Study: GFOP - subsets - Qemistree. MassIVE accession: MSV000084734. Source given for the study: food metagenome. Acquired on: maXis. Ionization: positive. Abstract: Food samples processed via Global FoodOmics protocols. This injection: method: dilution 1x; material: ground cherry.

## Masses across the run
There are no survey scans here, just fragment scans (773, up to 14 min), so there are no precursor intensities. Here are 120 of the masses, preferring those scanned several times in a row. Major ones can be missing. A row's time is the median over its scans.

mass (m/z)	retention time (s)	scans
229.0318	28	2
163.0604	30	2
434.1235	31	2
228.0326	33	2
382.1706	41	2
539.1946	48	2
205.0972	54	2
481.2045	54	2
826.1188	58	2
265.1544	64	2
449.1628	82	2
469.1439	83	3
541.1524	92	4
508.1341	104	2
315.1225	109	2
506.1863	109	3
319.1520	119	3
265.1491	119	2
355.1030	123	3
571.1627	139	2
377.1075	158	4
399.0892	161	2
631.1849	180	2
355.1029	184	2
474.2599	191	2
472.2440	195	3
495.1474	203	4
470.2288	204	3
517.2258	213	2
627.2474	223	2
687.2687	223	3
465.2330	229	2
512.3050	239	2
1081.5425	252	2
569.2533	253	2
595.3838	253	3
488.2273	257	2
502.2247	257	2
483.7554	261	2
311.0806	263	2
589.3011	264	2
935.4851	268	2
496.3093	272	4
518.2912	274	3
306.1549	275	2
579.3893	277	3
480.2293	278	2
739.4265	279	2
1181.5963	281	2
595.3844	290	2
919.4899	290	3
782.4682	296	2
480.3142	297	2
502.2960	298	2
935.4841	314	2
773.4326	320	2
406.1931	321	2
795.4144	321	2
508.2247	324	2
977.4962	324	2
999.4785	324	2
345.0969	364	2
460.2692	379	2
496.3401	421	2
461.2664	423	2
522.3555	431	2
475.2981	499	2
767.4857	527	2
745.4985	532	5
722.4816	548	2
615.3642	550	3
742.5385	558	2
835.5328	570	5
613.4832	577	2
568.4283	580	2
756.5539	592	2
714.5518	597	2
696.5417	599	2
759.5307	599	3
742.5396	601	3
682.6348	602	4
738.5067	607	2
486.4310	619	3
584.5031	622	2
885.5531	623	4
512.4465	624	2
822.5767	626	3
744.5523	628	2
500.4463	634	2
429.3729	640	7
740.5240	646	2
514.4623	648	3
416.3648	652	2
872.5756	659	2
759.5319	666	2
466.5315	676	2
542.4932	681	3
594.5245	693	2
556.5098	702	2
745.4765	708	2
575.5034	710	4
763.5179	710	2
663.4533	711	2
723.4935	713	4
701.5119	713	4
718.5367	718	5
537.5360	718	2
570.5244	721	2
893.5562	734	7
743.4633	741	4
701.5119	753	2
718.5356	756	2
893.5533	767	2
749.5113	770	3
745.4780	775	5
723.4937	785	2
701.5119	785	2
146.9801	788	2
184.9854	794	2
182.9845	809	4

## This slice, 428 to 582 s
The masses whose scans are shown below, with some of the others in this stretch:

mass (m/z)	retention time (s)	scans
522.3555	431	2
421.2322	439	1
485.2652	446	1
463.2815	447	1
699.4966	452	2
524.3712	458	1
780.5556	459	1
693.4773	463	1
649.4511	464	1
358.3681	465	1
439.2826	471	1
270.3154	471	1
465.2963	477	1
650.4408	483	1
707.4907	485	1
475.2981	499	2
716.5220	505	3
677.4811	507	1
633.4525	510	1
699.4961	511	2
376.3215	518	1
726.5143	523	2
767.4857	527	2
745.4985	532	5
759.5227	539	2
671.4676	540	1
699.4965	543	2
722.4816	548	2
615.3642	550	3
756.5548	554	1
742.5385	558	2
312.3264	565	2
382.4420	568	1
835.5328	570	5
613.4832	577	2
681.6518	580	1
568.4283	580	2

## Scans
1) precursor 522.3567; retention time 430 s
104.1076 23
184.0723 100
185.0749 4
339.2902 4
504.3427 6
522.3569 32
[M+H]+ of LPC 18:1, C26H52NO7P (rule-based lipid annotation).
Peak formulas, by exact mass: 104.1076 C5H14NO+; 184.0723 C5H15NO4P+; 339.2902 C21H39O3+; 504.3427 C26H51NO6P+ (H2O lost); 522.3569 precursor

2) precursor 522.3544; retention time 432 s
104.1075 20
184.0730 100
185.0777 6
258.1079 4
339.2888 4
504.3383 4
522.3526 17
[M+H]+ of LPC 18:1, C26H52NO7P (rule-based lipid annotation).
Peak formulas, by exact mass: 104.1075 C5H14NO+; 184.0730 C5H15NO4P+; 339.2888 C21H39O3+; 522.3526 precursor

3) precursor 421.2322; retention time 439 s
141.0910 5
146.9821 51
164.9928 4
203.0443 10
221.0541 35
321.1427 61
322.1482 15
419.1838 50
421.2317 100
Likely formula C18H39O7P ([M+Na]+, ion C18H39NaO7P+). Confidence 0.96.
Peak formulas, by exact mass: 141.0910 C8H13O2+; 146.9821 C2H5NaO4P+; 164.9928 C2H7NaO5P+; 203.0443 C6H13NaO4P+; 221.0541 C6H15NaO5P+; 321.1427 C12H27NaO6P+; 421.2317 precursor
Candidates for C18H39O7P [M+Na]+, with the chance of each: 0.17 Tri(butoxyethyl)phosphate, CCCCOCCOP(=O)(OCCOCCCC)OCCOCCCC; 0.83 not listed

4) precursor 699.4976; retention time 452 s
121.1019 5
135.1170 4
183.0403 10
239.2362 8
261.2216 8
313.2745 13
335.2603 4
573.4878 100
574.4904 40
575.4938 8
[M+H]+ of C39H71O8P; a weak lead is CCC=CCC=CCC=CCCCCCCCC(=O)OC(COC(=O)CCCCCCCCCCCCCCC)COP(=O)(O)OCC or something close to it. Confidence 0.68. Class: Glycerophospholipids.
Peak formulas, by exact mass: 121.1019 C9H13+; 135.1170 C10H15+; 239.2362 C16H31O+; 261.2216 C18H29O+; 313.2745 C19H37O3+; 573.4878 C37H65O4+

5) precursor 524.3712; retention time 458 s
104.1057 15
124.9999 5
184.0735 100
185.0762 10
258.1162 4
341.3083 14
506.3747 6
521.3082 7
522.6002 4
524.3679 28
LPC 18:0, C26H54NO7P, [M+H]+; lysophosphatidylcholine by its class-specific fragments. Branching and the place of the chain on the backbone are not determined.
Peak formulas, by exact mass: 124.9999 C2H6O4P+; 184.0735 C5H15NO4P+; 341.3083 C24H39N+•; 524.3679 precursor

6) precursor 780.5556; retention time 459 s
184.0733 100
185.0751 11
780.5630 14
Likely formula C44H78NO8P ([M+H]+, ion C44H79NO8P+). Confidence 0.99.
Peak formulas, by exact mass: 184.0733 C5H15NO4P+

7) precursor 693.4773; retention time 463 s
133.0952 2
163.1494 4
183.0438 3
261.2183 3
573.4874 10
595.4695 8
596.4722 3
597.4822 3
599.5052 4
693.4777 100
Best ion formula, uncertain: C34H70NaO12+. This ion alone may not settle the call.

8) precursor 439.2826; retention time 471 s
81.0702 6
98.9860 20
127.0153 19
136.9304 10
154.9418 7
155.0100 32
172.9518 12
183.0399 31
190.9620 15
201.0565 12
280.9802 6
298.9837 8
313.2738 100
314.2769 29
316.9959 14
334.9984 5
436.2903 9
[M+H]+ of C21H43O7P; a weak lead is CCCCCCCCCCCCCCCC(=O)OCC(O)COP(=O)(O)OCC or something close to it. This ion alone may not settle the call. Confidence 0.55.
Peak formulas, by exact mass: 81.0702 C6H9+; 127.0153 C2H8O4P+; 155.0100 C3H8O5P+; 313.2738 C19H37O3+

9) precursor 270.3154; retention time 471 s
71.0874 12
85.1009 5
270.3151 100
Composition C18H40N+; not identified further. A better scan would help confirm this.

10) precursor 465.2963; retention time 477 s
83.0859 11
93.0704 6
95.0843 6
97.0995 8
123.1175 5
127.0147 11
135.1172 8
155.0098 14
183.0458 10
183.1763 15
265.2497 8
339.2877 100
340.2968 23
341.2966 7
Likely formula C23H45O7P ([M+H]+, ion C23H46O7P+).

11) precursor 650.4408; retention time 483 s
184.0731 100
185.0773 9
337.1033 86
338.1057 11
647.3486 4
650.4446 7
Likely formula C33H64NO9P ([M+H]+, ion C33H65NO9P+). A better scan would help confirm this. Confidence 0.76.
Peak formulas, by exact mass: 184.0731 C5H15NO4P+; 337.1033 C13H22O8P+; 650.4446 precursor

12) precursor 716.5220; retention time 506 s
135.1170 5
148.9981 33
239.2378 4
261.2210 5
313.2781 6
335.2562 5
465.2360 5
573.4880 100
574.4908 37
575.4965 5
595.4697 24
Best ion formula, uncertain: C39H75NO8P+. Confidence 0.76.
Peak formulas, by exact mass: 135.1170 C10H15+; 261.2210 C18H29O+; 573.4880 C37H65O4+; 595.4697 C32H68O7P+

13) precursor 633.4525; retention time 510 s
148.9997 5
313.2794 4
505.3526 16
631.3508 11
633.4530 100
Best ion formula, uncertain: C32H66NaO10+. This ion alone may not settle the call.

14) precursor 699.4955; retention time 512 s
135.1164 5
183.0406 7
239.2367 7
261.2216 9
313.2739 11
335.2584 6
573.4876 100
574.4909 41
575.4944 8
[M+H]+ of C39H71O8P; a weak lead is CCC=CCC=CCC=CCCCCCCCC(=O)OC(COC(=O)CCCCCCCCCCCCCCC)COP(=O)(O)OCC or something close to it. Confidence 0.68. Class: Glycerophospholipids.
Peak formulas, by exact mass: 135.1164 C10H15+; 239.2367 C16H31O+; 261.2216 C18H29O+; 313.2739 C19H37O3+; 335.2584 C21H35O3+; 573.4876 C37H65O4+

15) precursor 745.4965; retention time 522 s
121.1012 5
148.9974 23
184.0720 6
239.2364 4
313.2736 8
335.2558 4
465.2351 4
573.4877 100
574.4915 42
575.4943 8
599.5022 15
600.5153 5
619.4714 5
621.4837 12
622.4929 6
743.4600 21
Best ion formula, uncertain: C38H75NaO10P+.
Peak formulas, by exact mass: 121.1012 C9H13+; 148.9974 C2H7NaO4P+; 239.2364 C16H31O+; 313.2736 C19H37O3+; 335.2558 C19H36NaO3+; 573.4877 C37H65O4+; 619.4714 C34H68O7P+; 621.4837 C34H70O7P+

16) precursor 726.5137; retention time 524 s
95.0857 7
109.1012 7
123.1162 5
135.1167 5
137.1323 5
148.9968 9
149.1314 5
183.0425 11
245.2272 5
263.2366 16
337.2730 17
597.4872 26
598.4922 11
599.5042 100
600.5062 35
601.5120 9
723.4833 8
Best ion formula, uncertain: C41H74O8P+. The selected precursor is its M+1 isotope peak. Confidence 0.66.

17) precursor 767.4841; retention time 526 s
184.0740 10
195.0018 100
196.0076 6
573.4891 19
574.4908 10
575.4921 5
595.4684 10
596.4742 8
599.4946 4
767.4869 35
Composition C40H73NaO10P+; not identified further.

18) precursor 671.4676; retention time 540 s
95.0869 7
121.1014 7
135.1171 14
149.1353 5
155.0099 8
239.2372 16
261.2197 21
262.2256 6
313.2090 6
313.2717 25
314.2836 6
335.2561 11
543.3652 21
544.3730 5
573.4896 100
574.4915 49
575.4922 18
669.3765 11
Best ion formula, uncertain: C37H68O8P+. This spectrum alone may not be enough to confirm it.

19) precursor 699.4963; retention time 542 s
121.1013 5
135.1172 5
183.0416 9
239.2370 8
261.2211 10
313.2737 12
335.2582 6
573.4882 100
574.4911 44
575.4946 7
[M+H]+ of C39H71O8P; a weak lead is CCC=CCC=CCC=CCCCCCCCC(=O)OC(COC(=O)CCCCCCCCCCCCCCC)COP(=O)(O)OCC or something close to it. Confidence 0.68.
Peak formulas, by exact mass: 121.1013 C9H13+; 135.1172 C10H15+; 183.0416 C5H12O5P+; 239.2370 C16H31O+; 261.2211 C18H29O+; 313.2737 C19H37O3+; 335.2582 C21H35O3+; 573.4882 C37H65O4+

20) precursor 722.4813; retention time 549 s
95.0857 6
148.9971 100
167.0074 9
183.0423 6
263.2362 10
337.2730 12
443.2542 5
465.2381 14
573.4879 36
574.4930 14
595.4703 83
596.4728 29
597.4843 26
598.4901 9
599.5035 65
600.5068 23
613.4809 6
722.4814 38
Likely formula C39H71O8P ([M+Na]+, ion C39H71NaO8P+). The selected precursor is its M+1 isotope peak. Confidence 0.89.

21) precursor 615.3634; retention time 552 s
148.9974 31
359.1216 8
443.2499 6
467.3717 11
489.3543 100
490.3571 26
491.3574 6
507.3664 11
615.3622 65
Likely formula C30H57O9P ([M+Na]+, ion C30H57NaO9P+). Confidence 0.81.
Peak formulas, by exact mass: 148.9974 C2H7NaO4P+; 359.1216 C14H25NaO7P+; 489.3543 C28H50NaO5+; 615.3622 precursor
Candidates for C30H57O9P [M+Na]+, with the chance of each: 0.20 CCCCCCCCCCCCCCCC(=O)OCC(COP(=O)(O)OCC)OC(=O)CCCCCCCC=O (in silico); 0.80 not listed

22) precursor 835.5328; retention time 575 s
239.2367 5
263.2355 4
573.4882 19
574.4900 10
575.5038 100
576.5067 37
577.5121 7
A weak lead: PI 34:2, C43H79O13P, [M+H]+. Confidence 0.63.
Peak formulas, by exact mass: 239.2367 C16H31O+; 573.4882 C37H65O4+; 575.5038 C37H67O4+

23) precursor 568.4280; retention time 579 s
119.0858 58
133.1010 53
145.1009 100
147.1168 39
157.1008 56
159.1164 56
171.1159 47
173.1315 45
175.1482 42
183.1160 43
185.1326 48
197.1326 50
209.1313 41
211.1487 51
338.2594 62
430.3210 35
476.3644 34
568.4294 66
Fragments with one fitting formula: 159.1164 C12H15+, 157.1008 C12H13+, 147.1168 C11H15+, 145.1009 C11H13+, 133.1010 C10H13+, 119.0858 C9H11+.

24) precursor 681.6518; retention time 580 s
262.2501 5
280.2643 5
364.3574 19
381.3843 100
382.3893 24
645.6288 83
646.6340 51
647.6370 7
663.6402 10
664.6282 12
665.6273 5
[M+H]+ of C42H84N2O4; a weak lead is CCCCCCC(O)CCCCCCCCCCC(=O)NCCCCCCNC(=O)CCCCCCCCCCC(O)CCCCCC or something close to it. Confidence 0.51.
Peak formulas, by exact mass: 280.2643 C18H34NO+; 364.3574 C24H46NO+; 381.3843 C24H49N2O+; 645.6288 C42H81N2O2+ (2 H2O lost); 663.6402 C42H83N2O3+ (H2O lost)

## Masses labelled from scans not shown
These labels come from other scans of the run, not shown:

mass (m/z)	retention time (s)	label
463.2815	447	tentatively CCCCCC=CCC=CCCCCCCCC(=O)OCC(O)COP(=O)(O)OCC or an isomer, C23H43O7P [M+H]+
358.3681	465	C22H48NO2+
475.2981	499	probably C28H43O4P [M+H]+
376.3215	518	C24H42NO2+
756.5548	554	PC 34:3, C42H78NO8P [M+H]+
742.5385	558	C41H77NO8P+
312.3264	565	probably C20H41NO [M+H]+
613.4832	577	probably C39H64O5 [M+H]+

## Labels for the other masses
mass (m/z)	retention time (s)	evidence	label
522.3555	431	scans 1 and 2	LPC 18:1, C26H52NO7P [M+H]+
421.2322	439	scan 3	probably C18H39O7P [M+Na]+
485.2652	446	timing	probably [M+Na]+ of the molecule that gives 463.2815 (tentatively CCCCCC=CCC=CCCCCCCCC(=O)OCC(O)COP(=O)(O)OCC or an isomer)
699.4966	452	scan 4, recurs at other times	tentatively CCC=CCC=CCC=CCCCCCCCC(=O)OC(COC(=O)CCCCCCCCCCCCCCC)COP(=O)(O)OCC or an isomer, C39H71O8P [M+H]+ (perhaps background, or a peak's tail)
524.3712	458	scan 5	LPC 18:0, C26H54NO7P [M+H]+
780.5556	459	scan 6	probably C44H78NO8P [M+H]+
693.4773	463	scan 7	tentatively C34H70NaO12+
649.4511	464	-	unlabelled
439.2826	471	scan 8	tentatively CCCCCCCCCCCCCCCC(=O)OCC(O)COP(=O)(O)OCC or an isomer, C21H43O7P [M+H]+
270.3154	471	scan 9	probably C18H40N+
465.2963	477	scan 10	probably C23H45O7P [M+H]+
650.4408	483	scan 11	probably C33H64NO9P [M+H]+
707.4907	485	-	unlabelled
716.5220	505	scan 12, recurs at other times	tentatively C39H75NO8P+ (perhaps background, or a peak's tail)
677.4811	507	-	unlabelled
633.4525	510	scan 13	tentatively C32H66NaO10+
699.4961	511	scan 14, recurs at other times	tentatively CCC=CCC=CCC=CCCCCCCCC(=O)OC(COC(=O)CCCCCCCCCCCCCCC)COP(=O)(O)OCC or an isomer, C39H71O8P [M+H]+ (perhaps background, or a peak's tail)
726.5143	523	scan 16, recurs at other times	perhaps an isotope peak of C41H74O8P+ (perhaps background, or a peak's tail)
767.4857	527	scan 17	probably C40H73NaO10P+
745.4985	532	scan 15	tentatively C38H75NaO10P+
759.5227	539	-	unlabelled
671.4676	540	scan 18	tentatively C37H68O8P+
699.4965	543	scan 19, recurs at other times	tentatively CCC=CCC=CCC=CCCCCCCCC(=O)OC(COC(=O)CCCCCCCCCCCCCCC)COP(=O)(O)OCC or an isomer, C39H71O8P [M+H]+ (perhaps background, or a peak's tail)
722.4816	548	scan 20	perhaps an isotope peak of C39H71NaO8P+
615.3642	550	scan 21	probably C30H57O9P [M+Na]+
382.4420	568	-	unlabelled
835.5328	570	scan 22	tentatively PI 34:2, C43H79O13P [M+H]+
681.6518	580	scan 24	tentatively CCCCCCC(O)CCCCCCCCCCC(=O)NCCCCCCNC(=O)CCCCCCCCCCC(O)CCCCCC or an isomer, C42H84N2O4 [M+H]+, usually a lab contaminant
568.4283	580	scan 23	unlabelled

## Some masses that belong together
- At 447 s, 2 masses probably come from one molecule, tentatively CCCCCC=CCC=CCCCCCCCC(=O)OCC(O)COP(=O)(O)OCC or an isomer (C23H43O7P): 463.2815 [M+H]+ and 485.2652 [M+Na]+.